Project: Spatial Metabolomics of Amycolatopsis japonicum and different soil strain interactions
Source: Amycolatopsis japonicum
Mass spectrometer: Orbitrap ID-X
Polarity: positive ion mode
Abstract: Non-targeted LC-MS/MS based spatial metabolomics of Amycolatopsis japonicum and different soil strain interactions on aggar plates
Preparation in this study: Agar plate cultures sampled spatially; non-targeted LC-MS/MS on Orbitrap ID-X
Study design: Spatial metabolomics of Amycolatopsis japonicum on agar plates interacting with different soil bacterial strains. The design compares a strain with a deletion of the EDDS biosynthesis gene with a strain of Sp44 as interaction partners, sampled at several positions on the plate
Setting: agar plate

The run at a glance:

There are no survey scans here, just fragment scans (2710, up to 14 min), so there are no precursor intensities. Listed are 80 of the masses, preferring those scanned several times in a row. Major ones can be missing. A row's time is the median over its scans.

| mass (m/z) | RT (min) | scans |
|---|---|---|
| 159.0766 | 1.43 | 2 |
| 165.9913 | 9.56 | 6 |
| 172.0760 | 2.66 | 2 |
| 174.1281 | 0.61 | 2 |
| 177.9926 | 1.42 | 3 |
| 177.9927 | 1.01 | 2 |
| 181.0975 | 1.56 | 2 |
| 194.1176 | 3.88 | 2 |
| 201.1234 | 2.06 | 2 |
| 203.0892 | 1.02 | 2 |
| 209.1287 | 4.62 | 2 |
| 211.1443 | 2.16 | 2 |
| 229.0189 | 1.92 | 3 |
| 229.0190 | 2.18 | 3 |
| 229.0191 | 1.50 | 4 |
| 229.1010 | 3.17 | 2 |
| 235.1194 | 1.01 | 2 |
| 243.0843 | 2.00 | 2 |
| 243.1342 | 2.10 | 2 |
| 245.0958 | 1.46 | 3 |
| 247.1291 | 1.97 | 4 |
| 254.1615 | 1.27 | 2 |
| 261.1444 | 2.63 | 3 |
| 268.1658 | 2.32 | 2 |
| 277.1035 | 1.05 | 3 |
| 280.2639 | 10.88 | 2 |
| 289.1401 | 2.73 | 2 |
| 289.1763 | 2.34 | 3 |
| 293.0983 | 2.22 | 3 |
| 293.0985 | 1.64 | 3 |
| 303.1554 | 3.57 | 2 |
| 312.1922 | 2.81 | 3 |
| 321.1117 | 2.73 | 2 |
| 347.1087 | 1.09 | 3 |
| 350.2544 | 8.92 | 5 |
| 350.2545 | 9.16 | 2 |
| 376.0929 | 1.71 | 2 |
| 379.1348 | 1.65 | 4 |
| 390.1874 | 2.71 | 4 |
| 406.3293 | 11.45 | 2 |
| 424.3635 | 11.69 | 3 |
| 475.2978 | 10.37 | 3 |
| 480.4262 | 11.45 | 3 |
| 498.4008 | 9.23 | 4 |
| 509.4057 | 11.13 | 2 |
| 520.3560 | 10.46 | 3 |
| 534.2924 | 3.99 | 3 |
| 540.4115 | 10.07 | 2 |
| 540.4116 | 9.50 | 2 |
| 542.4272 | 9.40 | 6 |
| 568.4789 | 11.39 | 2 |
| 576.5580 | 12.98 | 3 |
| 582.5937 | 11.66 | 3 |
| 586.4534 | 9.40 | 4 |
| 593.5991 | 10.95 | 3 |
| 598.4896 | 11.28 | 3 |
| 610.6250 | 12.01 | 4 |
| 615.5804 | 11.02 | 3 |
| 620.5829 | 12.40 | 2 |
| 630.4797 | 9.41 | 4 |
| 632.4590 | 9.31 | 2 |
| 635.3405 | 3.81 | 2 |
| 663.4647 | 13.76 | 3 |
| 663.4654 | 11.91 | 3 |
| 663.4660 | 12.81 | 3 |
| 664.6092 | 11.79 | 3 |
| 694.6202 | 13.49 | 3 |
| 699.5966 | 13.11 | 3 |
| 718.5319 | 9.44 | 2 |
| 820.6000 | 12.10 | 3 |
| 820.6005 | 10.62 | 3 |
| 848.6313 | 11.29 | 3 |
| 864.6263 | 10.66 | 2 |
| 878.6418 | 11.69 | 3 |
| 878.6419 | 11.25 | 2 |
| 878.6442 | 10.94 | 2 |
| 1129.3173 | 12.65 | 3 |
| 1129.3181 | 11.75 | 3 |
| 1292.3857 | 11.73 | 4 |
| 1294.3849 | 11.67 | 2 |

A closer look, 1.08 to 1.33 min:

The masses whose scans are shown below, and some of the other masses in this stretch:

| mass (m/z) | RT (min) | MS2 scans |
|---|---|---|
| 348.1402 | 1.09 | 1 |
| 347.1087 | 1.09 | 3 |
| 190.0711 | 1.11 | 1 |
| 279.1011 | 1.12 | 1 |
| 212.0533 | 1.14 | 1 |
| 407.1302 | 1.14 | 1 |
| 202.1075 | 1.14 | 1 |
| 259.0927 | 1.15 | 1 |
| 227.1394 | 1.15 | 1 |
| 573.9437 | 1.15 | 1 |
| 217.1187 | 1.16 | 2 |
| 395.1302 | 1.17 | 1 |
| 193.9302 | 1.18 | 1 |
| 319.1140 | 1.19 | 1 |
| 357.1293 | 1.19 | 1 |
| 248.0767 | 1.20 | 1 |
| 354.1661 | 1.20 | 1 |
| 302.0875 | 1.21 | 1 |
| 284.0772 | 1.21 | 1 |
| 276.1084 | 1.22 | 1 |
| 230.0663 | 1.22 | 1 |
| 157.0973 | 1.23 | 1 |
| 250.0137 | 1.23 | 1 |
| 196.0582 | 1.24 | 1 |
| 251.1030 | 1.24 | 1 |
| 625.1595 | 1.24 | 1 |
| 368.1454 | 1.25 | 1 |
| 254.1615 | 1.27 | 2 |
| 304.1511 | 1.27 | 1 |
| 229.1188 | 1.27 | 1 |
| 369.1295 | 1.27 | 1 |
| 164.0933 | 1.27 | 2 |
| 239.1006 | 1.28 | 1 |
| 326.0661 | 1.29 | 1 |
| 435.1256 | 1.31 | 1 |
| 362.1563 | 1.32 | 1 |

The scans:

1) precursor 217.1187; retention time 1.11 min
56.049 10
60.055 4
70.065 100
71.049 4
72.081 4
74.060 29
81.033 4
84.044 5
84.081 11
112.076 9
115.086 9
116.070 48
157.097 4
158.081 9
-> Ion formula C9H17N2O4+; adduct and structure open.
Peaks:
56.049: C3H6N+ loss of C6H11NO4
70.065: C4H8N+ loss of C5H9NO4
71.049: C4H7O+ loss of C5H10N2O3
74.060: C3H8NO+ loss of C6H9NO3
84.044: C4H6NO+ loss of C5H11NO3
84.081: C5H10N+ loss of C4H7NO4
112.076: C6H10NO+ loss of C3H7NO3
115.086: C5H11N2O+ loss of C4H6O3
116.070: C5H10NO2+ loss of C4H7NO2
158.081: C7H12NO3+ loss of C2H5NO

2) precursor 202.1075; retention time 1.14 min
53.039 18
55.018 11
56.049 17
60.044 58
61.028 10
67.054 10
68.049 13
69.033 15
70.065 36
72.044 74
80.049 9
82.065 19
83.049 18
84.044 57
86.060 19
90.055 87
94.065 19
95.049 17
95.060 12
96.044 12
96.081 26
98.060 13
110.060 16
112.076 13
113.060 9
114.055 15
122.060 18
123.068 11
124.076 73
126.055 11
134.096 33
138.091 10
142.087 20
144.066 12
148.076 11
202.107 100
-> Ion formula C9H16NO4+; adduct and structure open.
Peaks:
53.039: C4H5+ loss of C5H11NO4
55.018: C3H3O+ loss of C6H13NO3
56.049: C3H6N+ loss of C6H10O4
60.044: C2H6NO+ loss of C7H10O3
61.028: C2H5O2+ loss of C7H11NO2
67.054: C5H7+ loss of C4H9NO4
68.049: C4H6N+ loss of C5H10O4
69.033: C4H5O+ loss of C5H11NO3
70.065: C4H8N+ loss of C5H8O4
72.044: C3H6NO+ loss of C6H10O3
80.049: C5H6N+ loss of C4H10O4
82.065: C5H8N+ loss of C4H8O4
83.049: C5H7O+ loss of C4H9NO3
84.044: C4H6NO+ loss of C5H10O3
86.060: C4H8NO+ loss of C5H8O3
90.055: C3H8NO2+ loss of C6H8O2
94.065: C6H8N+ loss of C3H8O4
95.049: C6H7O+ loss of C3H9NO3
96.044: C5H6NO+ loss of C4H10O3
96.081: C6H10N+ loss of C3H6O4
98.060: C5H8NO+ loss of C4H8O3
110.060: C6H8NO+ loss of C3H8O3
112.076: C6H10NO+ loss of C3H6O3
113.060: C6H9O2+ loss of C3H7NO2
114.055: C5H8NO2+ loss of C4H8O2
122.060: C7H8NO+
123.068: C7H9NO+•
124.076: C7H10NO+ loss of C2H6O3
126.055: C6H8NO2+ loss of C3H8O2
138.091: C8H12NO+ loss of CH2O2 + H2O
142.087: C7H12NO2+ loss of C2H4O2
144.066: C6H10NO3+ loss of C3H6O
148.076: C9H10NO+ loss of 3 H2O
202.107: precursor

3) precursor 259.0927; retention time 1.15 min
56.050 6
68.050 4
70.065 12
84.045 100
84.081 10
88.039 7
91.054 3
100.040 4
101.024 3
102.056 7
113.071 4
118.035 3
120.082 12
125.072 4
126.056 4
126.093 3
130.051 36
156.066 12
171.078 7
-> Ion formula C10H15N2O6+; adduct and structure open. This ion alone may not settle the call.
Peaks:
56.050: C3H6N+
68.050: C4H6N+ loss of C6H9NO6
70.065: C4H8N+ loss of C6H7NO6
84.045: C4H6NO+ loss of C6H9NO5
84.081: C5H10N+ loss of C5H5NO6
88.039: C3H6NO2+ loss of C7H9NO4
102.056: C4H8NO2+ loss of C6H7NO4
113.071: C5H9N2O+ loss of C5H6O5
120.082: C8H10N+ loss of C2H5NO6
125.072: C6H9N2O+ loss of C4H6O5
130.051: C5H8NO3+ loss of C5H7NO3

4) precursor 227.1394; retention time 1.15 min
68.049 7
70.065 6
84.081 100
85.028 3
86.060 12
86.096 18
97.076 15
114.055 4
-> Ion C11H19N2O3+, likely [M+H]+ of C11H18N2O3; structure open.
Candidates for C11H18N2O3 [M+H]+, with the chance of each:
CC(C)CC1NC(=O)C2C(O)CCN2C1=O, p=0.34
cyclo(L-Leu-L-4-Hyp), CC(C)CC1NC(=O)C2CC(O)CN2C1=O, p=0.10
CC(C)CC1N=C(O)C2CCC(O)N2C1=O, p=0.04
CCC(C)C1NC(=O)C2C(O)CCN2C1=O, p=0.04
other, p=0.48
Peaks:
68.049: C4H6N+ loss of C7H13NO3
70.065: C4H8N+ loss of C7H11NO3
84.081: C5H10N+ loss of C6H9NO3
86.060: C4H8NO+ loss of C7H11NO2
86.096: C5H12N+ loss of C6H7NO3
97.076: C5H9N2+ loss of C6H10O3
114.055: C5H8NO2+ loss of C6H11NO

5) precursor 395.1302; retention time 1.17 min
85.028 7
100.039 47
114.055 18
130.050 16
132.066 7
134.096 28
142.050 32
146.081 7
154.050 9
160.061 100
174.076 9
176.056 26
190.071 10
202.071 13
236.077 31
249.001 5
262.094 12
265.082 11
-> Ion C14H23N2O11+, likely [M+H]+ of C14H22N2O11; structure open.
Peaks:
85.028: C4H5O2+
100.039: C4H6NO2+
114.055: C5H8NO2+
130.050: C5H8NO3+
132.066: C5H10NO3+
134.096: C9H12N+
142.050: C6H8NO3+
146.081: C6H12NO3+
154.050: C7H8NO3+
160.061: C6H10NO4+
174.076: C7H12NO4+
176.056: C6H10NO5+
190.071: C7H12NO5+
202.071: C8H12NO5+ loss of C6H11NO6
236.077: C8H14NO7+ loss of C6H9NO4
262.094: C13H14N2O4+•
265.082: C12H13N2O5+

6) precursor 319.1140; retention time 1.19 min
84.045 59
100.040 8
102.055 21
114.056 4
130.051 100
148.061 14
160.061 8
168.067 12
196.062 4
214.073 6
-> Ion C12H19N2O8+, likely [M+H]+ of C12H18N2O8; structure open. This scan alone may not settle the call.
Candidates for C12H18N2O8 [M+H]+, with the chance of each:
CC(=O)NC(CCC(=O)NC(CCC(=O)O)C(=O)O)C(=O)O (in silico), p=0.14
CC(=O)NC(CCC(=O)O)C(=O)NC(CCC(=O)O)C(=O)O, p=0.06
other, p=0.80
Peaks:
84.045: C4H6NO+
100.040: C4H6NO2+
102.055: C4H8NO2+
114.056: C5H8NO2+
130.051: C5H8NO3+ loss of C7H11NO5

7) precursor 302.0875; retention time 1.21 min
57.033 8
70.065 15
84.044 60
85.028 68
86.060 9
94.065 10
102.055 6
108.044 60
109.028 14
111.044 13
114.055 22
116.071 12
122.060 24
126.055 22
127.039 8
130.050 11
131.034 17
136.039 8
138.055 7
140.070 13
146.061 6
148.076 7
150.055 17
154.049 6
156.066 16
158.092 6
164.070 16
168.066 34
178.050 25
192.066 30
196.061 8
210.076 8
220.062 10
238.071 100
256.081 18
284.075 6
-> Ion C12H16NO8+, likely [M+H]+ of C12H15NO8; structure open.
Peaks:
57.033: C3H5O+
70.065: C4H8N+
84.044: C4H6NO+
85.028: C4H5O2+
86.060: C4H8NO+
94.065: C6H8N+
102.055: C4H8NO2+
108.044: C6H6NO+ loss of C6H10O7
109.028: C6H5O2+ loss of C6H11NO6
111.044: C6H7O2+ loss of C6H9NO6
114.055: C5H8NO2+ loss of C7H8O6
116.071: C5H10NO2+ loss of C7H6O6
122.060: C7H8NO+ loss of C5H8O7
126.055: C6H8NO2+ loss of C6H8O6
127.039: C6H7O3+ loss of C6H9NO5
130.050: C5H8NO3+ loss of C7H8O5
131.034: C5H7O4+ loss of C7H9NO4
136.039: C7H6NO2+ loss of C5H10O6
138.055: C7H8NO2+ loss of C5H8O6
140.070: C7H10NO2+ loss of C5H6O6
146.061: C9H8NO+ loss of C3H8O7
148.076: C9H10NO+ loss of C3H6O7
150.055: C8H8NO2+ loss of C4H8O6
154.049: C7H8NO3+ loss of C5H8O5
156.066: C7H10NO3+ loss of C5H6O5
164.070: C9H10NO2+ loss of C3H6O6
168.066: C8H10NO3+ loss of C4H6O5
178.050: C9H8NO3+ loss of C3H8O5
192.066: C10H10NO3+ loss of C2H6O5
196.061: C9H10NO4+ loss of C3H6O4
210.076: C10H12NO4+ loss of C2H4O4
238.071: C11H12NO5+ loss of CH2O2 + H2O
256.081: C11H14NO6+ loss of CH2O2

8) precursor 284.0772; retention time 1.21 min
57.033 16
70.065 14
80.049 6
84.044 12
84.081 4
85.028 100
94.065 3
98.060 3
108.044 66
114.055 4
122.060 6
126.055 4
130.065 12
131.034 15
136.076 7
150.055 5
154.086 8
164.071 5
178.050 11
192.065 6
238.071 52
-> Elutes with scan 7, and the two masses fit one molecule, C12H15NO8, as [M+H]+ there and [M+H-H2O]+ here. So this ion is probably C12H14NO7+.
Peaks:
57.033: C3H5O+
70.065: C4H8N+
80.049: C5H6N+
84.044: C4H6NO+
84.081: C5H10N+ loss of C7H4O7
85.028: C4H5O2+ loss of C8H9NO5
108.044: C6H6NO+ loss of C6H8O6
114.055: C5H8NO2+ loss of C7H6O5
122.060: C7H8NO+ loss of C5H6O6
130.065: C9H8N+ loss of C3H6O7
131.034: C5H7O4+ loss of C7H7NO3
136.076: C8H10NO+ loss of C4H4O6
150.055: C8H8NO2+ loss of C4H6O5
154.086: C8H12NO2+ loss of C4H2O5
164.071: C9H10NO2+ loss of C3H4O5
178.050: C9H8NO3+ loss of C3H6O4
192.065: C10H10NO3+ loss of C2H4O4
238.071: C11H12NO5+ loss of CH2O2

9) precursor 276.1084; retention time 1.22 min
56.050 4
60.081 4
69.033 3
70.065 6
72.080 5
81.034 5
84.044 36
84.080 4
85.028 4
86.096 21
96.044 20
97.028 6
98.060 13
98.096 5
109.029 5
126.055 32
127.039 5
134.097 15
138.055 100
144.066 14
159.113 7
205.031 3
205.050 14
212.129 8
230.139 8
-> Tentatively N-Acetylmuramic Acid, CC(=O)NC1C(O)OC(CO)C(O)C1OC(C)C(=O)O or a related isomer (C11H19NO8, [M+H-H2O]+).
Candidates for C11H19NO8 [M+H-H2O]+, with the chance of each:
N-Acetylmuramic Acid, CC(=O)NC1C(O)OC(CO)C(O)C1OC(C)C(=O)O, p=0.25
other, p=0.75
Peaks:
56.050: C3H6N+
70.065: C4H8N+
72.080: C4H10N+
81.034: C5H5O+ loss of C6H13NO6
84.044: C4H6NO+ loss of C7H12O6
84.080: C5H10N+ loss of C6H8O7
86.096: C5H12N+ loss of C6H6O7
96.044: C5H6NO+ loss of C6H12O6
97.028: C5H5O2+ loss of C6H13NO5
98.060: C5H8NO+ loss of C6H10O6
98.096: C6H12N+ loss of C5H6O7
109.029: C6H5O2+ loss of C5H13NO5
126.055: C6H8NO2+ loss of C5H10O5
127.039: C6H7O3+ loss of C5H11NO4
134.097: C9H12N+ loss of C2H6O7
138.055: C7H8NO2+ loss of C4H10O5
144.066: C6H10NO3+ loss of C5H8O4
205.050: C11H9O4+

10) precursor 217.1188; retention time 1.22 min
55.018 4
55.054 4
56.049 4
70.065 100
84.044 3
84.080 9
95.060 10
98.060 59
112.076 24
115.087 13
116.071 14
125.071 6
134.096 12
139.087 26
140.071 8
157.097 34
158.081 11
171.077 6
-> Ion C9H17N2O4+, likely [M+H]+ of C9H16N2O4; structure open.
Candidates for C9H16N2O4 [M+H]+, with the chance of each:
2,5-Bis(acetylamino)pentanoic acid, CC(=O)NCCCC(NC(C)=O)C(=O)O, p=0.36
5-amino-2-(diacetylamino)pentanoic acid, CC(=O)N(C(C)=O)C(CCCN)C(=O)O, p=0.03
other, p=0.61
Peaks:
55.018: C3H3O+ loss of C6H14N2O3
70.065: C4H8N+ loss of C5H9NO4
84.080: C5H10N+ loss of C4H7NO4
95.060: C5H7N2+ loss of C4H10O4
98.060: C5H8NO+ loss of C4H9NO3
112.076: C6H10NO+ loss of C3H7NO3
115.087: C5H11N2O+ loss of C4H6O3
116.071: C5H10NO2+ loss of C4H7NO2
125.071: C6H9N2O+ loss of C3H8O3
139.087: C7H11N2O+ loss of C2H6O3
140.071: C7H10NO2+ loss of C2H7NO2
157.097: C7H13N2O2+ loss of C2H4O2
158.081: C7H12NO3+ loss of C2H5NO
171.077: C7H11N2O3+ loss of C2H6O

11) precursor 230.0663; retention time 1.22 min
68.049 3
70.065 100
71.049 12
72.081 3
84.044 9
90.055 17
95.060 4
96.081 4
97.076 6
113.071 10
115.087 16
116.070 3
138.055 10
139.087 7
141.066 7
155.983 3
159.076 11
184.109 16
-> Ion formula C9H12NO6+; adduct and structure open. This scan alone may not settle the call.
Candidates, with the chance of each:
N(2)-Succinylglutamate, O=C(O)CCC(=O)NC(CCC(=O)O)C(=O)O as [M+H-H2O]+, p=0.44
2-(2,5-dioxopyrrolidin-1-yl)pentanedioic acid, O=C(O)CCC(C(=O)O)N1C(=O)CCC1=O as [M+H]+, p=0.04
other, p=0.52
Peaks:
70.065: C4H8N+ loss of C5H4O6
71.049: C4H7O+ loss of C5H5NO5
84.044: C4H6NO+ loss of C5H6O5
90.055: C3H8NO2+ loss of C6H4O4
138.055: C7H8NO2+ loss of C2H4O4

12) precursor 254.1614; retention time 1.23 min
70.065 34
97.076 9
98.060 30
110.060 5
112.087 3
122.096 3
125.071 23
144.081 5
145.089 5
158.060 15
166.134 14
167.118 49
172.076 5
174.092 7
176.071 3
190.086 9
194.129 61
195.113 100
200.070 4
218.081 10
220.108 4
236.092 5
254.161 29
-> Ion formula C11H20N5O2+; adduct and structure open.
Peaks:
70.065: C4H8N+ loss of C7H12N4O2
97.076: C5H9N2+ loss of C6H11N3O2
98.060: C5H8NO+ loss of C6H12N4O
110.060: C6H8NO+ loss of C5H12N4O
125.071: C6H9N2O+ loss of C5H11N3O
166.134: C9H16N3+ loss of C2H4N2O2
167.118: C9H15N2O+ loss of C2H5N3O
194.129: C10H16N3O+ loss of CH4N2O
195.113: C10H15N2O2+ loss of CH5N3
254.161: precursor

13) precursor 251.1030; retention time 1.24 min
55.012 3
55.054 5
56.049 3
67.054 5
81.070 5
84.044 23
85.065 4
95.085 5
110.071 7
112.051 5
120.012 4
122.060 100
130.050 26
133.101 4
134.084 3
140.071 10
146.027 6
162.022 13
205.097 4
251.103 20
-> Ion formula C12H15N2O4+; adduct and structure open.
Peaks:
55.054: C4H7+ loss of C8H8N2O4
67.054: C5H7+ loss of C7H8N2O4
81.070: C6H9+ loss of C6H6N2O4
84.044: C4H6NO+ loss of C8H9NO3
85.065: C5H9O+ loss of C7H6N2O3
95.085: C7H11+ loss of C5H4N2O4
122.060: C7H8NO+ loss of C5H7NO3
130.050: C5H8NO3+ loss of C7H7NO
140.071: C7H10NO2+ loss of C5H5NO2
251.103: precursor

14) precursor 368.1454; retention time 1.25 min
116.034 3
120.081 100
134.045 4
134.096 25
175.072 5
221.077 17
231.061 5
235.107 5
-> Ion C16H22N3O7+, likely [M+H]+ of C16H21N3O7; structure open.
Candidates for C16H21N3O7 [M+H]+, with the chance of each:
Phe-Ser-Asp, NC(Cc1ccccc1)C(=O)NC(CO)C(=O)NC(CC(=O)O)C(=O)O, p=0.06
NC(Cc1ccccc1)C(=O)NC(CNC(CC(=O)O)C(=O)O)C(=O)O (in silico), p=0.05
other, p=0.89
Peaks:
120.081: C8H10N+
134.096: C9H12N+
175.072: C6H11N2O4+ loss of C10H11NO3
221.077: C7H13N2O6+ loss of C9H9NO
231.061: C8H11N2O6+ loss of C8H11NO
235.107: C12H15N2O3+ loss of C4H7NO4

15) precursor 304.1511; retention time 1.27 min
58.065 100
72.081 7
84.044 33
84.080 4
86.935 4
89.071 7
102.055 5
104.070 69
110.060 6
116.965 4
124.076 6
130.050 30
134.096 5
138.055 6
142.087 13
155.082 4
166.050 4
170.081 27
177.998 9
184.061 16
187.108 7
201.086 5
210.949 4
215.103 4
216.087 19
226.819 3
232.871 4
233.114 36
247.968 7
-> Ion C12H22N3O6+, likely [M+H]+ of C12H21N3O6; structure open.
Candidates for C12H21N3O6 [M+H]+, with the chance of each:
CCC(NC(=O)CCC(NC(=O)C(C)N)C(=O)O)C(=O)O (in silico), p=0.18
other, p=0.82
Peaks:
58.065: C3H8N+
72.081: C4H10N+
84.044: C4H6NO+
84.080: C5H10N+
89.071: C3H9N2O+
102.055: C4H8NO2+
104.070: C4H10NO2+
110.060: C6H8NO+ loss of C6H14N2O5
124.076: C7H10NO+ loss of C5H12N2O5
130.050: C5H8NO3+ loss of C7H14N2O3
134.096: C9H12N+ loss of C3H10N2O6
138.055: C7H8NO2+ loss of C5H14N2O4
142.087: C7H12NO2+ loss of C5H10N2O4
155.082: C7H11N2O2+ loss of C5H11NO4
166.050: C8H8NO3+
170.081: C8H12NO3+ loss of C4H10N2O3
184.061: C8H10NO4+ loss of C4H12N2O2
187.108: C8H15N2O3+ loss of C4H7NO3
201.086: C8H13N2O4+ loss of C4H9NO2
216.087: C9H14NO5+ loss of C3H8N2O
233.114: C9H17N2O5+ loss of C3H5NO

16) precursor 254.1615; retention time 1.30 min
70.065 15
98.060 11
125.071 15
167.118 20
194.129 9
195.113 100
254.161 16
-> Tentatively Verpacamide A, NC(N)=NCCCC1NC(=O)C2CCCN2C1=O or a related isomer (C11H19N5O2, [M+H]+).
Peaks:
70.065: C4H8N+ loss of C7H12N4O2
98.060: C5H8NO+ loss of C6H12N4O
125.071: C6H9N2O+ loss of C5H11N3O
167.118: C9H15N2O+ loss of C2H5N3O
194.129: C10H16N3O+ loss of CH4N2O
195.113: C10H15N2O2+ loss of CH5N3
254.161: precursor

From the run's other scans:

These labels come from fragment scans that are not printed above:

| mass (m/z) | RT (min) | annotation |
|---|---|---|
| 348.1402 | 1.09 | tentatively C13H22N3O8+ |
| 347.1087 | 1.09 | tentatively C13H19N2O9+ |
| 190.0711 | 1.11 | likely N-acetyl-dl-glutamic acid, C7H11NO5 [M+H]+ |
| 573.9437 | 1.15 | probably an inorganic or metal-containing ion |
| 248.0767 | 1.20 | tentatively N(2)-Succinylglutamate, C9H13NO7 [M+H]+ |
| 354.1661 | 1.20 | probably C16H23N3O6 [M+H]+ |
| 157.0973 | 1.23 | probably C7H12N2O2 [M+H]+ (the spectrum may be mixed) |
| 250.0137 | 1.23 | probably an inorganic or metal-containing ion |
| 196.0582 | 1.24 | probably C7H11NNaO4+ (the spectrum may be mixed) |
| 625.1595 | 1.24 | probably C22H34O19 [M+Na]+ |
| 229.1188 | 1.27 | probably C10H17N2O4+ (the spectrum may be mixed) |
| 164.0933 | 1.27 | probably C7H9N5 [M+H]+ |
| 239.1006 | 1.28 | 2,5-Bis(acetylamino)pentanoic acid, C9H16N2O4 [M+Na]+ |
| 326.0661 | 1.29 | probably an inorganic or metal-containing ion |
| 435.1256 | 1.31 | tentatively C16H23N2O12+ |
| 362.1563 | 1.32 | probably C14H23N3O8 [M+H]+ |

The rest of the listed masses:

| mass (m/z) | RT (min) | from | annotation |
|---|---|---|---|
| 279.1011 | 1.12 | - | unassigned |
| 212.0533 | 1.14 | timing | probably [M+Na]+ of the molecule that gives 190.0711 (likely N-acetyl-dl-glutamic acid) |
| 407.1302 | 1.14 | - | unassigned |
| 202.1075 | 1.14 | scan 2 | C9H16NO4+ |
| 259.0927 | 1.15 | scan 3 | probably C10H15N2O6+ |
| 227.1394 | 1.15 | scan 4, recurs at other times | probably C11H18N2O3 [M+H]+ (perhaps background, or a peak's tail) |
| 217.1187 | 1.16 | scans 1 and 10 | probably C9H16N2O4 [M+H]+ |
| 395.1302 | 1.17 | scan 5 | probably C14H22N2O11 [M+H]+ |
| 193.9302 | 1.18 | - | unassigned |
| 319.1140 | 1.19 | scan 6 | probably C12H18N2O8 [M+H]+ |
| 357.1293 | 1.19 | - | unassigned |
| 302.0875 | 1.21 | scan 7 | probably C12H15NO8 [M+H]+ |
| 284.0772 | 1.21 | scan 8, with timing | probably [M+H-H2O]+ of the molecule that gives 302.0875 (C12H15NO8) |
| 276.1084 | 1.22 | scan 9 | tentatively N-Acetylmuramic Acid or an isomer, C11H19NO8 [M+H-H2O]+ |
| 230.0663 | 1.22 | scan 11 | probably C9H12NO6+ |
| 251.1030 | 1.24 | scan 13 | C12H15N2O4+ |
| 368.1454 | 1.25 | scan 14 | probably C16H21N3O7 [M+H]+ |
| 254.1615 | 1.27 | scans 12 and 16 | tentatively Verpacamide A or an isomer, C11H19N5O2 [M+H]+ |
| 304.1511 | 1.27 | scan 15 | probably C12H21N3O6 [M+H]+ |
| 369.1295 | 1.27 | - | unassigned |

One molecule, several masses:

- At 1.11 min, 2 masses probably come from one molecule, likely N-acetyl-dl-glutamic acid (C7H11NO5): 190.0711 [M+H]+ and 212.0533 [M+Na]+.
- At 1.21 min, 2 masses probably come from one molecule, C12H15NO8: 302.0875 [M+H]+ and 284.0772 [M+H-H2O]+.